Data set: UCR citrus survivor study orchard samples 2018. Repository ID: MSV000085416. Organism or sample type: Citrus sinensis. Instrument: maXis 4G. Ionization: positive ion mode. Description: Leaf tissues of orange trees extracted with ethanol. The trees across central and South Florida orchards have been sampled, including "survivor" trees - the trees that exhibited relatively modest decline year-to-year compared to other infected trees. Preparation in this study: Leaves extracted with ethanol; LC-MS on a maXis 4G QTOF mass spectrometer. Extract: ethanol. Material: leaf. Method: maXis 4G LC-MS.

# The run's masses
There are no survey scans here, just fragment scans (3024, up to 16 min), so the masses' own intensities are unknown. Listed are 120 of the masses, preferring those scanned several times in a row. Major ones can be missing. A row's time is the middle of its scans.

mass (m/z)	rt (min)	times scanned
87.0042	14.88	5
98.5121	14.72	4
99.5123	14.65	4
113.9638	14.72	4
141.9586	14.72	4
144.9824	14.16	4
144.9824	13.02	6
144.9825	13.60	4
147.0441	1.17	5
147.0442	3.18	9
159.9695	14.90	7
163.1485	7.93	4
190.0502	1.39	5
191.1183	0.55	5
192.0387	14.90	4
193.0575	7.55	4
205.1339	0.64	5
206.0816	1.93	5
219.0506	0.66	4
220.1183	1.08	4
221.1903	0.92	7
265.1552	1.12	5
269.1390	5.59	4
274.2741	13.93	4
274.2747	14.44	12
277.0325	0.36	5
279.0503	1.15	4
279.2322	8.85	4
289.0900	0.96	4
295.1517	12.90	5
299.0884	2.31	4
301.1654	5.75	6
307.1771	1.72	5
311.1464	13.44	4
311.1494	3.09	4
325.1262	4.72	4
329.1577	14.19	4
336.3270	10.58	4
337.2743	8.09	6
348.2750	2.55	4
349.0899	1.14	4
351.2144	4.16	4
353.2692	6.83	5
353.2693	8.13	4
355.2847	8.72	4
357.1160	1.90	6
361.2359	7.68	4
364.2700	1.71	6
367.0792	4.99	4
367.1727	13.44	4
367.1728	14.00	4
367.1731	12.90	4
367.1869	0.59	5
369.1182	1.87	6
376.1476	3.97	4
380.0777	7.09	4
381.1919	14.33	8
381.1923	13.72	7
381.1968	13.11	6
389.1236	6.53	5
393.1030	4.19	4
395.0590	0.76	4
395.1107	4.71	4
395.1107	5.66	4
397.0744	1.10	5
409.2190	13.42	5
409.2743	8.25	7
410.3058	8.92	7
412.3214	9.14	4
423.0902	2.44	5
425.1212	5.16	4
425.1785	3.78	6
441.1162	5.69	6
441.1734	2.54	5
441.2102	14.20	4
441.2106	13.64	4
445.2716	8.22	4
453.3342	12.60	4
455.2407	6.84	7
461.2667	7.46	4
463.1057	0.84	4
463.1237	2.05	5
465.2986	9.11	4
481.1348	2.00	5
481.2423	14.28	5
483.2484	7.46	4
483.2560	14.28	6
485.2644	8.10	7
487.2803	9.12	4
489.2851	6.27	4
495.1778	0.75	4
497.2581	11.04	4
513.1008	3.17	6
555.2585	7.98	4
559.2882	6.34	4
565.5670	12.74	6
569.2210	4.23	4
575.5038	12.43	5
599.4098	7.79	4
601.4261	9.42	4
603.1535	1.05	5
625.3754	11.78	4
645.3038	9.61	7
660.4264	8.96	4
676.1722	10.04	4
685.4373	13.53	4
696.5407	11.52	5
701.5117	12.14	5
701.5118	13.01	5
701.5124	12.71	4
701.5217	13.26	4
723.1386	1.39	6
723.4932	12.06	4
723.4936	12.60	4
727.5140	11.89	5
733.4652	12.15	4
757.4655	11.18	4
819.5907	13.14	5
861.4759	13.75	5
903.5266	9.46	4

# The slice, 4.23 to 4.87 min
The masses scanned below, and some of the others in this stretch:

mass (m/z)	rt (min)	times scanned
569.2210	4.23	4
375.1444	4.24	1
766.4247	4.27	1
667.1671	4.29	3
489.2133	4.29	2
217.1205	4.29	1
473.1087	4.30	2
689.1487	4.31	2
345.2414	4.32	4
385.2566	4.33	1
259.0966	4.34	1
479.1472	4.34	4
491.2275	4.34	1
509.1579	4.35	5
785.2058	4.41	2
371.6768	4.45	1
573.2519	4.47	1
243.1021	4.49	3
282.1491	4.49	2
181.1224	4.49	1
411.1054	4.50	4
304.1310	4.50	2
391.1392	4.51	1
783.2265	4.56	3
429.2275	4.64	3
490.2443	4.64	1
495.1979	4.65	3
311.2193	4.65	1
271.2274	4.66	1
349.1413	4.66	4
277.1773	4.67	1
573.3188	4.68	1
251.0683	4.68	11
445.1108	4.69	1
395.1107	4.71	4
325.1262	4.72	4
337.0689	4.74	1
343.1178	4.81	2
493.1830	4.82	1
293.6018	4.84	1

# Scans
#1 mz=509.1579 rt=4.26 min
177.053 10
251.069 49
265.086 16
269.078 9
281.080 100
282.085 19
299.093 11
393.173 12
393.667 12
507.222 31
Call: Likely metal adduct ion. (p = 0.57)

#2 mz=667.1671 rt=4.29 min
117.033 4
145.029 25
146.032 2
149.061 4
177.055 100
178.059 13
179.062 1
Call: Ion formula probably C33H31O15+. (p = 0.60).
Annotated peaks:
- 177.055 = C10H9O3+
- 145.029 = C9H5O2+
- 117.033 = C8H5O+

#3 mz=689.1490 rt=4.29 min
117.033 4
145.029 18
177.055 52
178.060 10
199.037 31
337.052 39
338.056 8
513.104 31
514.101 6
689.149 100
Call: Ion formula probably C33H30NaO15+. A better scan would help confirm this. (p = 0.79).
Annotated peaks:
- 689.149 = C33H30NaO15+ precursor
- 513.104 = C25H21O12+
- 337.052 = C13H14NaO9+
- 199.037 = C10H8NaO3+
- 177.055 = C10H9O3+
- 145.029 = C9H5O2+
- 117.033 = C8H5O+

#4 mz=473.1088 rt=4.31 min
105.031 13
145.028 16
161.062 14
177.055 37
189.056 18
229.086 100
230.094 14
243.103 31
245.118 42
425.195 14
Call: Ion formula probably C23H21O11+. (p = 0.60).
Annotated peaks:
- 245.118 = C15H17O3+
- 230.094 = C14H14O3+•
- 229.086 = C14H13O3+
- 189.056 = C11H9O3+
- 177.055 = C10H9O3+
- 145.028 = C9H5O2+

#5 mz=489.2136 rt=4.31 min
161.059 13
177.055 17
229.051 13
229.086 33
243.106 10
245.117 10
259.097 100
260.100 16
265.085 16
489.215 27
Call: Ion formula probably C26H33O9+. A better scan would help confirm this. (p = 0.89).
Annotated peaks:
- 489.215 = C26H33O9+ precursor
- 265.085 = C17H13O3+
- 259.097 = C15H15O4+
- 245.117 = C15H17O3+
- 229.086 = C14H13O3+
- 229.051 = C13H9O4+
- 177.055 = C10H9O3+
- 161.059 = C10H9O2+

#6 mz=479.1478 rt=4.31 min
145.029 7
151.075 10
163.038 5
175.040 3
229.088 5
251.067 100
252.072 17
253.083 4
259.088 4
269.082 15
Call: Ion formula C28H24NaO6+; adduct and structure open. A better scan would help confirm this. (p = 0.97).
Annotated peaks:
- 269.082 = C16H13O4+
- 251.067 = C14H12NaO3+
- 151.075 = C9H11O2+
- 145.029 = C9H5O2+

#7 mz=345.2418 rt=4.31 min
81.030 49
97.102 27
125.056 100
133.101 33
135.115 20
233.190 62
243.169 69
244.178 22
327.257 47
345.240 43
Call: Ion formula probably C20H34NaO3+. A better scan would help confirm this.

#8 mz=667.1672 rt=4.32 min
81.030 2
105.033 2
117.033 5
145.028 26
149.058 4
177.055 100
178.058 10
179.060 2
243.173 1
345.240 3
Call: Ion formula probably C33H31O15+. (p = 0.60).
Annotated peaks:
- 177.055 = C10H9O3+
- 145.028 = C9H5O2+
- 117.033 = C8H5O+

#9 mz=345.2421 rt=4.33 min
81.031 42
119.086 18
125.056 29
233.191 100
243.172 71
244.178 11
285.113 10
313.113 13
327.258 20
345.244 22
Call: Low-mass fragments fit 119.086 C9H11+. No confident formula. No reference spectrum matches.

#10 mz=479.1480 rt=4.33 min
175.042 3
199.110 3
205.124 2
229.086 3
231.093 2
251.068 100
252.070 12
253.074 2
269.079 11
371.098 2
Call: Ion formula C28H24NaO6+; adduct and structure open. (p = 0.99). Likely class: Coumarins and derivatives.
Annotated peaks:
- 269.079 = C14H14NaO4+
- 251.068 = C14H12NaO3+

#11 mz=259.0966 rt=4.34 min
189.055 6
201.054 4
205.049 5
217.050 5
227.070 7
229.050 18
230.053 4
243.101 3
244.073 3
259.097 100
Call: Ion formula C15H15O4+; adduct and structure open. (p = 1.00). Likely class: Coumarins and derivatives.
Annotated peaks:
- 259.097 = C15H15O4+ precursor
- 244.073 = C14H12O4+•
- 229.050 = C13H9O4+ loss of C2H6
- 227.070 = C14H11O3+ loss of CH4O
- 217.050 = C12H9O4+ loss of C3H6
- 205.049 = C11H9O4+ loss of C4H6
- 201.054 = C12H9O3+ loss of C3H6O
- 189.055 = C11H9O3+ loss of C4H6O

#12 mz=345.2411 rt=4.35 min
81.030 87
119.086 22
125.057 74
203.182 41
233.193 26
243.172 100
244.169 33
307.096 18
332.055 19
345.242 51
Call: No confident formula. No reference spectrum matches.

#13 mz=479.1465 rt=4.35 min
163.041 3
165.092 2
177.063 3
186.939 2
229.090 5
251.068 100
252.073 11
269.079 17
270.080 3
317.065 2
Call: Ion formula probably C28H24NaO6+. A better scan would help confirm this. (p = 0.90).
Annotated peaks:
- 269.079 = C14H14NaO4+
- 251.068 = C14H12NaO3+

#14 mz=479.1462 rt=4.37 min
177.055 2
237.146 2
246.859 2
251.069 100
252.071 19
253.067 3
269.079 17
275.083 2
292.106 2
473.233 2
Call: Ion formula C28H24NaO6+; adduct and structure open. (p = 0.99). Likely class: Coumarins and derivatives.
Annotated peaks:
- 269.079 = C14H14NaO4+
- 251.069 = C14H12NaO3+

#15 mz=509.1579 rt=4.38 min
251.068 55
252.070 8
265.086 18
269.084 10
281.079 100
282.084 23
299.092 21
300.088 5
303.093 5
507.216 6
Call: Likely metal adduct ion. (p = 0.57)

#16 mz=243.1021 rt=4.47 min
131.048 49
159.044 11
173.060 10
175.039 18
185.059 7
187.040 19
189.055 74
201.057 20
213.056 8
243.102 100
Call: Ion formula C15H15O3+; adduct and structure open. (p = 1.00).
Annotated peaks:
- 243.102 = C15H15O3+ precursor
- 189.055 = C11H9O3+ loss of C4H6
- 187.040 = C11H7O3+ loss of C4H8
- 185.059 = C12H9O2+ loss of C3H6O
- 175.039 = C10H7O3+ loss of C5H8
- 173.060 = C11H9O2+ loss of C4H6O
- 159.044 = C10H7O2+ loss of C5H8O
- 131.048 = C9H7O+

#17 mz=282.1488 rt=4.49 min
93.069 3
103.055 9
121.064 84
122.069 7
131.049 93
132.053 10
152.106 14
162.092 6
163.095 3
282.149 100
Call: Likely formula C18H19NO2 ([M+H]+, ion C18H20NO2+). (p = 0.99). Likely class: Cinnamic acids and derivatives.
Chance of each structure for C18H19NO2 [M+H]+:
- CN(CCc1ccc(O)cc1)C(=O)C=Cc1ccccc1 (in silico) 0.20
- other 0.80
Annotated peaks:
- 282.149 = C18H20NO2+ precursor
- 162.092 = C10H12NO+
- 152.106 = C9H14NO+
- 131.049 = C9H7O+
- 121.064 = C8H9O+
- 103.055 = C8H7+

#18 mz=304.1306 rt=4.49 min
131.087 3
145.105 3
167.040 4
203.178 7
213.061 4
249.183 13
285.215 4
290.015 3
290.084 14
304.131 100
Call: Comes out with scan 17, and together they fit one molecule, C18H19NO2, as [M+H]+ there and [M+Na]+ here. So this ion is probably C18H19NNaO2+.

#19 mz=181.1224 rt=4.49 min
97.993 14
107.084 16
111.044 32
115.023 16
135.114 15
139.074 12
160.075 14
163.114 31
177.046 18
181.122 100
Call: [M+H]+ of C11H16O2; best candidate, uncertain: Dihydroactinidiolide, CC1(C)CCCC2(C)OC(=O)C=C12.

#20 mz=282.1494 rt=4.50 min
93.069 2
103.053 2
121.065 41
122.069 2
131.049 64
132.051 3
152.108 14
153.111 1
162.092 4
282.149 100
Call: Ion formula C18H20NO2+; adduct and structure open. (p = 1.00). Likely class: Cinnamic acids and derivatives.
Annotated peaks:
- 282.149 = C18H20NO2+ precursor
- 131.049 = C9H7O+
- 121.065 = C8H9O+

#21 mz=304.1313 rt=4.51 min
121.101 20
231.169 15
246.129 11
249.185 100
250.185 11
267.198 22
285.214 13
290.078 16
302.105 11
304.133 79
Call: Appears at about the same time as scan 17, and together they fit one molecule, C18H19NO2, as [M+H]+ there and [M+Na]+ here. That would make the ion C18H19NNaO2+.

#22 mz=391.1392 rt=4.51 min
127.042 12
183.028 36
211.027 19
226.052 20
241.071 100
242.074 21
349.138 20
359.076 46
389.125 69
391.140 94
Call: Ion formula probably C20H23O8+.

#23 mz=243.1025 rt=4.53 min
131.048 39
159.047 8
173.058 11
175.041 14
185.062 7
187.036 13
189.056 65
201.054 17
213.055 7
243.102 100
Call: Ion formula C15H15O3+; adduct and structure open. A better scan would help confirm this.

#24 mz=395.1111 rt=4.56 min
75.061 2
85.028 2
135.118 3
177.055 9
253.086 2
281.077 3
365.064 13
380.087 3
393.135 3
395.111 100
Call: Ion formula probably C20H20NaO7+. (p = 0.68).
Annotated peaks:
- 395.111 = C20H20NaO7+ precursor
- 380.087 = C19H17NaO7+•
- 365.064 = C18H14NaO7+ loss of C2H6
- 253.086 = C16H13O3+
- 177.055 = C10H9O3+
- 85.028 = C4H5O2+

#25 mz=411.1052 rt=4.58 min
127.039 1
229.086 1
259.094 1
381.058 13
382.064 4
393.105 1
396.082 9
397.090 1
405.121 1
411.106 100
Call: Likely formula C20H20O8 ([M+Na]+, ion C20H20NaO8+). (p = 0.90). Likely class: Flavonoids.
Annotated peaks:
- 411.106 = C20H20NaO8+ precursor
- 397.090 = C19H18NaO8+ loss of CH2
- 396.082 = C19H17NaO8+•
- 381.058 = C18H14NaO8+ loss of C2H6
- 259.094 = C13H16NaO4+
- 229.086 = C14H13O3+
- 127.039 = C6H7O3+

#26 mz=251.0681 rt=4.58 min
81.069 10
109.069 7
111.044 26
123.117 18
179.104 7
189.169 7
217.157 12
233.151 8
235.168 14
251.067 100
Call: Ion formula probably C11H16KO4+.

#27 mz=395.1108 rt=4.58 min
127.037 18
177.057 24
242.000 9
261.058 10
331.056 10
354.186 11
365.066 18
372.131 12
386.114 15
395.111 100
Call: Ion formula probably C20H20NaO7+. A better scan would help confirm this.

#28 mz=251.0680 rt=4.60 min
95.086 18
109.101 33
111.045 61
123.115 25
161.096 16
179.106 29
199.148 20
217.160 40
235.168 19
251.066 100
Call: Low-mass fragments fit 109.101 C8H13+. No confident formula. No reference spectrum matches.

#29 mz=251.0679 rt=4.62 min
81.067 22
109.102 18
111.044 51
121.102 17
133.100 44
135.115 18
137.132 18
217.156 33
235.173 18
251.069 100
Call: [M+Na]+ of C14H12O3; best candidate, uncertain: oxybenzone, COc1ccc(C(=O)c2ccccc2)c(O)c1. Much of the strong signal is not assigned to this ion.

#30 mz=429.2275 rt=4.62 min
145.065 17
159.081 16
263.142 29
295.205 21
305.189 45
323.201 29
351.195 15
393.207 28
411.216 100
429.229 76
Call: Ion formula C25H33O6+; adduct and structure open. (p = 0.99).
Annotated peaks:
- 429.229 = C25H33O6+ precursor
- 411.216 = C25H31O5+ loss of H2O
- 393.207 = C25H29O4+ loss of 2 H2O
- 351.195 = C23H27O3+ loss of C2H6O3
- 323.201 = C22H27O2+
- 305.189 = C22H25O+
- 295.205 = C21H27O+
- 263.142 = C19H19O+
- 159.081 = C11H11O+
- 145.065 = C10H9O+

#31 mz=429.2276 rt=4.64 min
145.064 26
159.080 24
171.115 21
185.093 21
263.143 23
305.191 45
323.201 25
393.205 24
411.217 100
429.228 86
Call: Ion formula C25H33O6+; adduct and structure open. (p = 0.94).
Annotated peaks:
- 429.228 = C25H33O6+ precursor
- 411.217 = C25H31O5+ loss of H2O
- 393.205 = C25H29O4+ loss of 2 H2O
- 323.201 = C22H27O2+
- 263.143 = C19H19O+
- 159.080 = C11H11O+

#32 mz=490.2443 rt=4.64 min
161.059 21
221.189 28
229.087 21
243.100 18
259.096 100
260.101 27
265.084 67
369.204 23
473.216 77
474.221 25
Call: Ion formula probably C26H36NO8+. A better scan would help confirm this.

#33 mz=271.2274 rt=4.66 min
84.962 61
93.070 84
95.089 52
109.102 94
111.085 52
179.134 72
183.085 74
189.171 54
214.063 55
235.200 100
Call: Ion formula probably C16H31O3+.

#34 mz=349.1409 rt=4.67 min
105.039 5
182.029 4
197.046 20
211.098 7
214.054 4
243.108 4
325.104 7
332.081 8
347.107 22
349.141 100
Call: Ion formula probably C20H22NaO4+. Another ion of the same compound would help confirm this.

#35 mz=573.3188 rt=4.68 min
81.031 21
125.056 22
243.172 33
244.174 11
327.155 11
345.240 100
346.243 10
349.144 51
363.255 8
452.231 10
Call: Ion formula probably C34H46NaO6+. (p = 0.57).
Annotated peaks:
- 349.144 = C22H21O4+
- 345.240 = C20H34NaO3+
- 243.172 = C15H24NaO+
- 81.031 = C3H6NaO+

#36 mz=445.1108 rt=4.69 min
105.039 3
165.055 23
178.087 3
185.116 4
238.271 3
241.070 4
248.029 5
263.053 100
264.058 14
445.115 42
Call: Ion formula probably C20H22NaO10+. (p = 0.57).
Annotated peaks:
- 445.115 = C20H22NaO10+ precursor
- 263.053 = C11H12NaO6+
- 241.070 = C11H13O6+
- 165.055 = C9H9O3+

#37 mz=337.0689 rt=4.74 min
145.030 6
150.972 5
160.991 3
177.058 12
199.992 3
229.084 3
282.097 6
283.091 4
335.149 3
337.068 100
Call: Ion formula probably C17H14NaO6+. A better scan would help confirm this.

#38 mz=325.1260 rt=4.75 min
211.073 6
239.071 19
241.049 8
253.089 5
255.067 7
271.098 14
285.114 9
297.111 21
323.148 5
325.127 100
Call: Likely metal adduct ion. (p = 0.62)

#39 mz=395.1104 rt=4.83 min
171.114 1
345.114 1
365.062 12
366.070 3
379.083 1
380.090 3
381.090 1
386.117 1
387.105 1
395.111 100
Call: Ion formula C20H20NaO7+; adduct and structure open.

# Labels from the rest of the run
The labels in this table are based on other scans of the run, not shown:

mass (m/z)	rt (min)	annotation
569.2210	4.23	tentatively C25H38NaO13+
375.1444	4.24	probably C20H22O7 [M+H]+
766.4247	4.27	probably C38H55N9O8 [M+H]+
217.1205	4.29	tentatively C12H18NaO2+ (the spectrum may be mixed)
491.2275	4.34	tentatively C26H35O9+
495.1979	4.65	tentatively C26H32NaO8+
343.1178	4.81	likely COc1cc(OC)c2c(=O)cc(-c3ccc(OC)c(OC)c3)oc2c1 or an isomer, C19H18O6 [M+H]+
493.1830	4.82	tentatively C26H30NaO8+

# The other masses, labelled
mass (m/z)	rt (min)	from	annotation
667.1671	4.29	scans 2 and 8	tentatively C33H31O15+
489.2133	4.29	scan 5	tentatively C26H33O9+
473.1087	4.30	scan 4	tentatively C23H21O11+
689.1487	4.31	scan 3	tentatively C33H30NaO15+
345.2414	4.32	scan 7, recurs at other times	tentatively C20H34NaO3+ (perhaps background, or a peak's tail)
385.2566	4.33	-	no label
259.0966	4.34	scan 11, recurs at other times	C15H15O4+ (perhaps background, or a peak's tail)
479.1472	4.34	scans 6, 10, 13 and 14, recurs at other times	probably C28H24NaO6+ (perhaps background, or a peak's tail)
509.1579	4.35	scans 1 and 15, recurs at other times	probably a metal adduct ion (perhaps background, or a peak's tail)
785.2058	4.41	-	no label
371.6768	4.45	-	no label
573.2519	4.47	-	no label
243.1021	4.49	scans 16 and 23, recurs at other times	C15H15O3+ (perhaps background, or a peak's tail)
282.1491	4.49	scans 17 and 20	probably C18H19NO2 [M+H]+
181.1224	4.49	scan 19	tentatively Dihydroactinidiolide, C11H16O2 [M+H]+
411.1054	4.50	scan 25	probably C20H20O8 [M+Na]+
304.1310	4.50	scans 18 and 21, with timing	probably [M+Na]+ of the molecule that gives 282.1491 (C18H19NO2)
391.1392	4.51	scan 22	tentatively C20H23O8+
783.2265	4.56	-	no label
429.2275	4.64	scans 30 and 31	C25H33O6+
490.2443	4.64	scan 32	tentatively C26H36NO8+
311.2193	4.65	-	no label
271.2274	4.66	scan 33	tentatively C16H31O3+
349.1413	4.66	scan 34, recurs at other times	tentatively C20H22NaO4+ (perhaps background, or a peak's tail)
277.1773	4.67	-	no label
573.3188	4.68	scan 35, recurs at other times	tentatively C34H46NaO6+ (perhaps background, or a peak's tail)
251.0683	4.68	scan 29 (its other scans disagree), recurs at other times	tentatively oxybenzone, C14H12O3 [M+Na]+ (the spectrum may be mixed) (perhaps background, or a peak's tail)
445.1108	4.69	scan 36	tentatively C20H22NaO10+
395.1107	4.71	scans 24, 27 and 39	tentatively C20H20NaO7+
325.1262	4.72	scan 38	probably a metal adduct ion
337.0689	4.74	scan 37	tentatively C17H14NaO6+
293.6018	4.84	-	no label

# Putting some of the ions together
- At 4.49 min, 2 masses probably come from one molecule, C18H19NO2: 282.1491 [M+H]+ and 304.1310 [M+Na]+.